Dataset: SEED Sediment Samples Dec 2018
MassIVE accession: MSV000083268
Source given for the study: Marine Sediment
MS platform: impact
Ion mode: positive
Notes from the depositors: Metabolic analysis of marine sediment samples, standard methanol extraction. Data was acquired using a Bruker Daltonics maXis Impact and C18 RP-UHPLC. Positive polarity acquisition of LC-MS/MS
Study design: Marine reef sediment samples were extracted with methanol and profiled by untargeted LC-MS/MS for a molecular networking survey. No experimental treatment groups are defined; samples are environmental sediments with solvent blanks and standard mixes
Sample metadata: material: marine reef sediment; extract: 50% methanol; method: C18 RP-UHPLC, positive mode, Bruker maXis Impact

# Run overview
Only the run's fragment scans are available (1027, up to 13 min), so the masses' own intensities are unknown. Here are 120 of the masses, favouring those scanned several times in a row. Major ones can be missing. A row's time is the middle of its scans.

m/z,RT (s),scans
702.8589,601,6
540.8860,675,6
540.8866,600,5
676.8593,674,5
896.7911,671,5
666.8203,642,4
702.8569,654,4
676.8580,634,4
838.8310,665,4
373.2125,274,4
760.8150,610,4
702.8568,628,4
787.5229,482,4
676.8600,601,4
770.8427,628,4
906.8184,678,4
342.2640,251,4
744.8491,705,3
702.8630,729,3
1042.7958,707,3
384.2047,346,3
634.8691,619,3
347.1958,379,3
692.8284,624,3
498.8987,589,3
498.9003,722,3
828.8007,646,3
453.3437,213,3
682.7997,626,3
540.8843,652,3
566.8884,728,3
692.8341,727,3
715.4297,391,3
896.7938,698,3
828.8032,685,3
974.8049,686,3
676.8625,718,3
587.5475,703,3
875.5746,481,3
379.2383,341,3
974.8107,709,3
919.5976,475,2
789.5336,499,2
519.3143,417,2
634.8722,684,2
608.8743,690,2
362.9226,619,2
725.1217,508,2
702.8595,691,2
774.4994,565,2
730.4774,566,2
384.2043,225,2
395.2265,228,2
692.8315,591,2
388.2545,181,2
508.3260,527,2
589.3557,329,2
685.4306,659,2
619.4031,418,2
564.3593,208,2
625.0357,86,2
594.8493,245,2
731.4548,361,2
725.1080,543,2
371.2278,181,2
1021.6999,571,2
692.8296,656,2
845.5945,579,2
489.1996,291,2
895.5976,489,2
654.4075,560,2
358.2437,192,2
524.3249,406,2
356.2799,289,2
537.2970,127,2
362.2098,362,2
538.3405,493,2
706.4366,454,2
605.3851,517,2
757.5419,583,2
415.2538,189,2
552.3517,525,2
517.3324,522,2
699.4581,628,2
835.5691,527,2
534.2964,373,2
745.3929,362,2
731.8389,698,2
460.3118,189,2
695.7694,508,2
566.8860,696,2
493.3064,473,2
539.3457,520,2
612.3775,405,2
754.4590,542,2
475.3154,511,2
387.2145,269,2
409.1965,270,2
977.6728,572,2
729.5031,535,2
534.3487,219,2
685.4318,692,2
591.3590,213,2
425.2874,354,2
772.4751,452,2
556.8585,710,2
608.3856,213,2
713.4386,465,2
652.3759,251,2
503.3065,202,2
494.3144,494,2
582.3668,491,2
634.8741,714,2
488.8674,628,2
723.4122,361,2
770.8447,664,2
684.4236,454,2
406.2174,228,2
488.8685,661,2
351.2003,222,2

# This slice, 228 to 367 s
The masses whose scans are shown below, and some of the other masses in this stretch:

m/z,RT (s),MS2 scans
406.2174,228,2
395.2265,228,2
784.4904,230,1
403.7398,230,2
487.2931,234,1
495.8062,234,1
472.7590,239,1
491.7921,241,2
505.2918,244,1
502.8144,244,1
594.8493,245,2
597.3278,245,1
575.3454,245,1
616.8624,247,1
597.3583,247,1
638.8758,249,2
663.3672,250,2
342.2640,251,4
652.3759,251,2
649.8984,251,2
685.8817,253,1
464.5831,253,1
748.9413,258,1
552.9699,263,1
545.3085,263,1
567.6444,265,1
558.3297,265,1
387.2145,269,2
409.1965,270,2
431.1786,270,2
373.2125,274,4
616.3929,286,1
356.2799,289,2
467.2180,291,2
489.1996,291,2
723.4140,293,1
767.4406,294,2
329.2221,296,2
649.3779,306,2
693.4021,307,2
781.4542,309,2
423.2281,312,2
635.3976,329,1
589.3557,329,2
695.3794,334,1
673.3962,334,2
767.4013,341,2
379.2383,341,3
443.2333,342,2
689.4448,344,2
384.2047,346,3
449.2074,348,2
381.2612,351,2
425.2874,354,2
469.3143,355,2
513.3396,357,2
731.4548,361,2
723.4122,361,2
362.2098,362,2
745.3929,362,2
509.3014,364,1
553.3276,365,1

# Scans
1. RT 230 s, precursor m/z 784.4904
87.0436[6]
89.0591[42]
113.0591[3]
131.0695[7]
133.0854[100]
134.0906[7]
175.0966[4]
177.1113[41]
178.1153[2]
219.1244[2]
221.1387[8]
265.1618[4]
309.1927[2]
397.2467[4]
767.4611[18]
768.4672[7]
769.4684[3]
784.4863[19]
[M+NH4]+ of C34H70O18, probably HO-PEG17-OH, OCCOCCOCCOCCOCCOCCOCCOCCOCCOCCOCCOCCOCCOCCOCCOCCOCCO. Estimated probability 0.80. Likely class: Organooxygen compounds.
Fragment ions:
87.0436 C4H7O2+
89.0591 C4H9O2+ (*CCOCCO)
131.0695 C6H11O3+
133.0854 C6H13O3+ (*CCOCCOCCO)
175.0966 C8H15O4+
177.1113 C8H17O4+ (*CCOCCOCCOCCO)
221.1387 C10H21O5+ (*CCOCCOCCOCCOCCO)
767.4611 C34H71O18+ loss of NH3
784.4863 C34H74NO18+ (precursor)
Structure candidates for C34H70O18 [M+NH4]+, most likely first:
HO-PEG17-OH, OCCOCCOCCOCCOCCOCCOCCOCCOCCOCCOCCOCCOCCOCCOCCOCCOCCO (80%)
something else (20%)

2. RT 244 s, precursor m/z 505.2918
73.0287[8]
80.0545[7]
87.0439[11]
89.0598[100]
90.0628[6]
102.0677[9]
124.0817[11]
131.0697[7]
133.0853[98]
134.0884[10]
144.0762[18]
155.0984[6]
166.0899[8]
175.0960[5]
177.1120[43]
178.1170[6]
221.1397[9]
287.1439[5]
Small ions: 144.0762 C5H10N3O2+, 133.0853 C6H13O3+, 131.0697 C6H11O3+, 89.0598 C4H9O2+, 87.0439 C4H7O2+, 73.0287 C3H5O2+. Possible markers: 133.0853 (polyethylene glycol unit), 89.0598 (polyethylene glycol unit).

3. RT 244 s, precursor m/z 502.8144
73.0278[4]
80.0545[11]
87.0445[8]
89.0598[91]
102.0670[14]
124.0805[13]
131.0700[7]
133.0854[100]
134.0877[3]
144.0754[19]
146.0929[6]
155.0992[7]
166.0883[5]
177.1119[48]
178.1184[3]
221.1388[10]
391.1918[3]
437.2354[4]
Small ions: 133.0854 C6H13O3+, 131.0700 C6H11O3+, 89.0598 C4H9O2+. Possible markers: 133.0854 (polyethylene glycol unit), 89.0598 (polyethylene glycol unit).

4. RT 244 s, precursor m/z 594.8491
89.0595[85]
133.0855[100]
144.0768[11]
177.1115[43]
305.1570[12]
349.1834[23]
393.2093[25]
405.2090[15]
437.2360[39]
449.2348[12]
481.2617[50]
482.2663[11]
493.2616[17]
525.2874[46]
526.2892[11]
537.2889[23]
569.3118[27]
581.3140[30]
Small ions: 133.0855 C6H13O3+, 89.0595 C4H9O2+. Possible markers: 133.0855 (polyethylene glycol unit), 89.0595 (polyethylene glycol unit).

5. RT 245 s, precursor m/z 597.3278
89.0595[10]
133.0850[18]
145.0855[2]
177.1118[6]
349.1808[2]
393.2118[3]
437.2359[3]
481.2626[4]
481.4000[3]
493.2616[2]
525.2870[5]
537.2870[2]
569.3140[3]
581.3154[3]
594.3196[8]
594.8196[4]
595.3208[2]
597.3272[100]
Small ions: 145.0855 C7H13O3+, 89.0595 C4H9O2+. Possible markers: 89.0595 (polyethylene glycol unit).

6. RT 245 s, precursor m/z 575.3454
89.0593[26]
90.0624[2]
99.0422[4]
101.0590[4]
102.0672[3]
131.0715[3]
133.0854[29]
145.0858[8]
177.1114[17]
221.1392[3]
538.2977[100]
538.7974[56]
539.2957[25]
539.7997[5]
Small ions: 145.0858 C7H13O3+, 133.0854 C6H13O3+, 89.0593 C4H9O2+. Possible markers: 133.0854 (polyethylene glycol unit), 89.0593 (polyethylene glycol unit).

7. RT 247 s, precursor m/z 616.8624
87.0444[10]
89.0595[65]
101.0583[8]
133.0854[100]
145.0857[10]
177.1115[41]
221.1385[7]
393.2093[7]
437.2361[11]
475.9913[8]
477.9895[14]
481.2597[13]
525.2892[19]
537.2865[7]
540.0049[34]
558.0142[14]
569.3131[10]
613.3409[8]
Small ions: 145.0857 C7H13O3+, 133.0854 C6H13O3+, 89.0595 C4H9O2+, 87.0444 C4H7O2+. Possible markers: 133.0854 (polyethylene glycol unit), 89.0595 (polyethylene glycol unit).

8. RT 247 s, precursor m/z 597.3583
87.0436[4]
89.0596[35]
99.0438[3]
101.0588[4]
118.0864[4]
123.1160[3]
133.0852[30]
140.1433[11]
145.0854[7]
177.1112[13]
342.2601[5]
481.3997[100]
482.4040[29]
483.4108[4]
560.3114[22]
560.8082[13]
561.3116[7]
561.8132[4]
Small ions: 145.0854 C7H13O3+, 140.1433 C9H18N+, 133.0852 C6H13O3+, 89.0596 C4H9O2+. Possible markers: 133.0852 (polyethylene glycol unit), 89.0596 (polyethylene glycol unit).

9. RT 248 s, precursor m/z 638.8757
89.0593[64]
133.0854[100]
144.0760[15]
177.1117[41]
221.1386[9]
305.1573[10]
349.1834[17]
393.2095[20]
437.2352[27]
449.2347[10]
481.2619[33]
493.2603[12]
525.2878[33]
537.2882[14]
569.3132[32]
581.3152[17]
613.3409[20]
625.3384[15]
Small ions: 144.0760 C5H10N3O2+, 133.0854 C6H13O3+, 89.0593 C4H9O2+. Possible markers: 133.0854 (polyethylene glycol unit), 89.0593 (polyethylene glycol unit).

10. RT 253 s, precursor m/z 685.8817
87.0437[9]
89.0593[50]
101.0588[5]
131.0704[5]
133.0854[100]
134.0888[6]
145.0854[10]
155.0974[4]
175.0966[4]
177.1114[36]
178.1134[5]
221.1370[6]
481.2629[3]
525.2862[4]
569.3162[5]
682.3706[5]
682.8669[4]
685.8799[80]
Small ions: 145.0854 C7H13O3+, 133.0854 C6H13O3+, 131.0704 C6H11O3+, 89.0593 C4H9O2+, 87.0437 C4H7O2+. Possible markers: 133.0854 (polyethylene glycol unit), 89.0593 (polyethylene glycol unit).

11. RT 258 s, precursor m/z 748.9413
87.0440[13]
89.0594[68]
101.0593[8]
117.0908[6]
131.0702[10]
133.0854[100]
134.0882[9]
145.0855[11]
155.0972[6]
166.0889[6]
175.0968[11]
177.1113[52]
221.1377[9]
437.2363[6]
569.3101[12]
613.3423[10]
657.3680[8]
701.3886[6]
Small ions: 145.0855 C7H13O3+, 133.0854 C6H13O3+, 131.0702 C6H11O3+, 117.0908 C6H13O2+, 101.0593 C5H9O2+, 89.0594 C4H9O2+, 87.0440 C4H7O2+. Possible markers: 133.0854 (polyethylene glycol unit), 89.0594 (polyethylene glycol unit).

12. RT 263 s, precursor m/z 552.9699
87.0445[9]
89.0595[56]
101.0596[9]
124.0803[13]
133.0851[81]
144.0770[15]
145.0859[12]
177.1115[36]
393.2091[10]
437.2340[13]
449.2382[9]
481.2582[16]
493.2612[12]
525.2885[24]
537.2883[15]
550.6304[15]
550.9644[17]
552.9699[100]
Small ions: 145.0859 C7H13O3+, 101.0596 C5H9O2+, 89.0595 C4H9O2+. Possible markers: 89.0595 (polyethylene glycol unit).

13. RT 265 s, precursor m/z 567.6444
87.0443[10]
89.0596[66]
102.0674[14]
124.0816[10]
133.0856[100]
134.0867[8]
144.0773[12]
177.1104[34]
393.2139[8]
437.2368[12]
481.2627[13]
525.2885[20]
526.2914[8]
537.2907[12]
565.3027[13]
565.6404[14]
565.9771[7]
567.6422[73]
Small ions: 133.0856 C6H13O3+, 89.0596 C4H9O2+, 87.0443 C4H7O2+. Possible markers: 133.0856 (polyethylene glycol unit), 89.0596 (polyethylene glycol unit).

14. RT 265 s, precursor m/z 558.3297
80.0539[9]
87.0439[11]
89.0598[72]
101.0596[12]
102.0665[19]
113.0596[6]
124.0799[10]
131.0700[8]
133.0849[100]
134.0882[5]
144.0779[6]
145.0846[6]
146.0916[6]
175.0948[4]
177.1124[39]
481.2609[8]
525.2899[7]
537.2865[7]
Small ions: 146.0916 C5H12N3O2+, 131.0700 C6H11O3+, 113.0596 C6H9O2+, 101.0596 C5H9O2+, 89.0598 C4H9O2+, 87.0439 C4H7O2+. Possible markers: 89.0598 (polyethylene glycol unit).

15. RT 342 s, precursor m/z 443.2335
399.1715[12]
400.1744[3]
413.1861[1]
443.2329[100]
Ion formula C28H31N2O3+; adduct and structure open. This scan alone may not settle the call.

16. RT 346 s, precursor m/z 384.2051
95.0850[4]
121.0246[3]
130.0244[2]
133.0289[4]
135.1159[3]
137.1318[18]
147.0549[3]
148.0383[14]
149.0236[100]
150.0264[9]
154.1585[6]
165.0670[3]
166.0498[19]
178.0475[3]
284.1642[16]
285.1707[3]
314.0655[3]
Small ions: 154.1585 C10H20N+, 137.1318 C10H17+.

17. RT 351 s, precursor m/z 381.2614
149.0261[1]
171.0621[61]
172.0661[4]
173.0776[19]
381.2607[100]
Best ion formula, uncertain: C20H38NaO5+. Estimated probability 0.67.
Fragment ions:
171.0621 C6H12NaO4+
173.0776 C6H14NaO4+
381.2607 C20H38NaO5+ (precursor)

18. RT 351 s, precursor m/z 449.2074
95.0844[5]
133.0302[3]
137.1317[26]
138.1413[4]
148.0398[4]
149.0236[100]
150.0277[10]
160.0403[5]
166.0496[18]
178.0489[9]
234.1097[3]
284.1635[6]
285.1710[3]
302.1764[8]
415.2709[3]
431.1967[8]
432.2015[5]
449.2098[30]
Best ion formula, uncertain: C26H29N2O5+. Estimated probability 0.82.
Fragment ions:
95.0844 C7H11+
137.1317 C10H17+
148.0398 C8H6NO2+
149.0236 C8H5O3+
166.0496 C8H8NO3+
178.0489 C9H8NO3+
284.1635 C18H22NO2+
431.1967 C26H27N2O4+ loss of H2O
449.2098 C26H29N2O5+ (precursor)

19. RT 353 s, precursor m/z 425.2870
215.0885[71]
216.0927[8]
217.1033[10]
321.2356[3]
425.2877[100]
Ion C22H42NaO6+, likely [M+Na]+ of C22H42O6; structure open. Estimated probability 0.75.
Fragment ions:
215.0885 C8H16NaO5+
217.1033 C8H18NaO5+
425.2877 C22H42NaO6+ (precursor)

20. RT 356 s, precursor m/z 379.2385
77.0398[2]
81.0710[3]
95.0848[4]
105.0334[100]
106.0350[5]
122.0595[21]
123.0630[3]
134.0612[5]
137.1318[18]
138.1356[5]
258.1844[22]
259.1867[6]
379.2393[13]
[M+H]+ of C24H30N2O2; best candidate, uncertain: N-[(5-benzamido-1,3,3-trimethylcyclohexyl)methyl]benzamide, CC1(C)CC(NC(=O)c2ccccc2)CC(C)(CNC(=O)c2ccccc2)C1. Estimated probability 0.65.
Fragment ions:
95.0848 C7H11+
105.0334 C7H5O+
122.0595 C7H8NO+
137.1318 C10H17+
258.1844 C17H24NO+
379.2393 C24H31N2O2+ (precursor)
Structure candidates for C24H30N2O2 [M+H]+, most likely first:
N-[(5-benzamido-1,3,3-trimethylcyclohexyl)methyl]benzamide, CC1(C)CC(NC(=O)c2ccccc2)CC(C)(CNC(=O)c2ccccc2)C1 (65%)
N-[4-(2-benzamidopropan-2-yl)-1-methylcyclohexyl]benzamide, CC1(NC(=O)c2ccccc2)CCC(C(C)(C)NC(=O)c2ccccc2)CC1 (4%)
something else (31%)

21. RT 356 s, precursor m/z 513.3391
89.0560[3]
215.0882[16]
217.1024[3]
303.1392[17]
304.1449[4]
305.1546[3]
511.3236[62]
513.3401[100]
Best ion formula, uncertain: C26H50NaO8+.

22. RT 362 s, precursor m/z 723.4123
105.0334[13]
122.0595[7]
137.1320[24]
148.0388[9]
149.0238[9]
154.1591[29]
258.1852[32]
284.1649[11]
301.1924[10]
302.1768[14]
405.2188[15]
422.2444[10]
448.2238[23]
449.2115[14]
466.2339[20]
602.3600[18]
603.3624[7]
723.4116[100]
Ion C43H55N4O6+, likely [M+H]+ of C43H54N4O6; structure open. Estimated probability 0.80.
Fragment ions:
105.0334 C7H5O+
122.0595 C7H8NO+
137.1320 C10H17+
148.0388 C8H6NO2+
149.0238 C8H5O3+
154.1591 C10H20N+
258.1852 C17H24NO+
284.1649 C18H22NO2+
302.1768 C21H22N2+•
449.2115 C31H29O3+
723.4116 C43H55N4O6+ (precursor)

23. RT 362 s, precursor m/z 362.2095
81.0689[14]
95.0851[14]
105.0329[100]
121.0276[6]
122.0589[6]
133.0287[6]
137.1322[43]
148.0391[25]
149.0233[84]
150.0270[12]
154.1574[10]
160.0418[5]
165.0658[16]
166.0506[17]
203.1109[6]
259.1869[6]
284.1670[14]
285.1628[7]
Small ions: 137.1322 C10H17+, 95.0851 C7H11+.

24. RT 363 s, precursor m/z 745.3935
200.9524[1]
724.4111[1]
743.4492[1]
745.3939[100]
Appears at about the same time as scan 22, and together they fit one molecule, C43H54N4O6, as [M+H]+ there and [M+Na]+ here. The ion is then C43H54N4NaO6+.

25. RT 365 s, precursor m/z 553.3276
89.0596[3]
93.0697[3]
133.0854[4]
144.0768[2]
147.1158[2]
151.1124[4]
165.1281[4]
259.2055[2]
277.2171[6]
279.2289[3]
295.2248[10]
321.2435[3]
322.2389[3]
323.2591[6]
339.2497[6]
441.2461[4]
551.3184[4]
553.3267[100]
Small ions: 144.0768 C5H10N3O2+, 133.0854 C6H13O3+, 93.0697 C7H9+, 89.0596 C4H9O2+. Possible markers: 133.0854 (polyethylene glycol unit), 89.0596 (polyethylene glycol unit).

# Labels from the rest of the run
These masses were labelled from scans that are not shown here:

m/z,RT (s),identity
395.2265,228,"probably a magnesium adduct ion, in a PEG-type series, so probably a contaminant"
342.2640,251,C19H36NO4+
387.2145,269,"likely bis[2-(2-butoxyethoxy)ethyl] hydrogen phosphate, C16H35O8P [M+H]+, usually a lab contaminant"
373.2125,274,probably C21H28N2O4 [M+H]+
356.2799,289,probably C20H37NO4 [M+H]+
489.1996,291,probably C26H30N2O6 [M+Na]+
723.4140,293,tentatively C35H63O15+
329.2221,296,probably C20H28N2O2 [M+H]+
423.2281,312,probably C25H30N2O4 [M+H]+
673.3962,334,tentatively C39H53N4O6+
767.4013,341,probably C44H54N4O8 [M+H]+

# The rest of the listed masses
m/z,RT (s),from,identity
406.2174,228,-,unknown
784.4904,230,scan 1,"likely HO-PEG17-OH, C34H70O18 [M+NH4]+, usually a lab contaminant"
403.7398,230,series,"probably an ethoxylated polymer, in a series 44.026 Da apart in neutral mass"
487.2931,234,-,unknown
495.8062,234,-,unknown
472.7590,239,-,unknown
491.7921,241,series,"probably an ethoxylated polymer, in a series 44.026 Da apart in neutral mass"
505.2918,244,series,"probably an ethoxylated polymer, in a series 44.026 Da apart in neutral mass"
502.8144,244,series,"probably an ethoxylated polymer, in a series 44.026 Da apart in neutral mass"
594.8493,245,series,"probably an ethoxylated polymer, in a series 44.026 Da apart in neutral mass"
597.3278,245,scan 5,unknown
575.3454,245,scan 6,unknown
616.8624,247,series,"probably an ethoxylated polymer, in a series 44.026 Da apart in neutral mass"
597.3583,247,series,"probably an ethoxylated polymer, in a series 44.026 Da apart in neutral mass"
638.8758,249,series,"probably an ethoxylated polymer, in a series 44.026 Da apart in neutral mass"
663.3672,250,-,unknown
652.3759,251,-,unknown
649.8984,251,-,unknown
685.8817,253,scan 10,unknown
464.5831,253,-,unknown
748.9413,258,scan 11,unknown
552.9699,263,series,"probably an ethoxylated polymer, in a series 44.026 Da apart in neutral mass"
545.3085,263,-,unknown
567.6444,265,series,"probably an ethoxylated polymer, in a series 44.026 Da apart in neutral mass"
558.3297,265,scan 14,unknown
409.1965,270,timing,"probably [M+Na]+ of the molecule that gives 387.2145 (C16H35O8P), usually a lab contaminant"
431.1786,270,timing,"probably [M+2Na-H]+ of the molecule that gives 387.2145 (C16H35O8P), usually a lab contaminant"
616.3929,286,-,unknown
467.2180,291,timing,probably [M+H]+ of the molecule that gives 489.1996 (C26H30N2O6)
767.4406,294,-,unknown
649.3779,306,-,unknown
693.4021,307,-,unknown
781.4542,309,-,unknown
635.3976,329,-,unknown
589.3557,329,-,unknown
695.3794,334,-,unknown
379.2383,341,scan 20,"tentatively N-[(5-benzamido-1,3,3-trimethylcyclohexyl)methyl]benzamide, C24H30N2O2 [M+H]+, usually a lab contaminant"
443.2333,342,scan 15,probably C28H31N2O3+
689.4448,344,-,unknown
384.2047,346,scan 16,unknown
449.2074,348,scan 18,tentatively C26H29N2O5+
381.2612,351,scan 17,tentatively C20H38NaO5+
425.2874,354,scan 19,probably C22H42O6 [M+Na]+
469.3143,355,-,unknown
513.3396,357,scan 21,tentatively C26H50NaO8+
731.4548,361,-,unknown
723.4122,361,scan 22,probably C43H54N4O6 [M+H]+
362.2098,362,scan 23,unknown
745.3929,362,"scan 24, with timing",probably [M+Na]+ of the molecule that gives 723.4122 (C43H54N4O6)
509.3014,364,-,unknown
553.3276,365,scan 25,unknown

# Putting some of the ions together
- At 269 s, 3 masses probably come from one molecule, likely bis[2-(2-butoxyethoxy)ethyl] hydrogen phosphate (C16H35O8P), usually a lab contaminant: 387.2145 [M+H]+, 409.1965 [M+Na]+ and 431.1786 [M+2Na-H]+.
- At 291 s, 2 masses probably come from one molecule, C26H30N2O6: 489.1996 [M+Na]+ and 467.2180 [M+H]+.
- At 361 s, 2 masses probably come from one molecule, C43H54N4O6: 723.4122 [M+H]+ and 745.3929 [M+Na]+.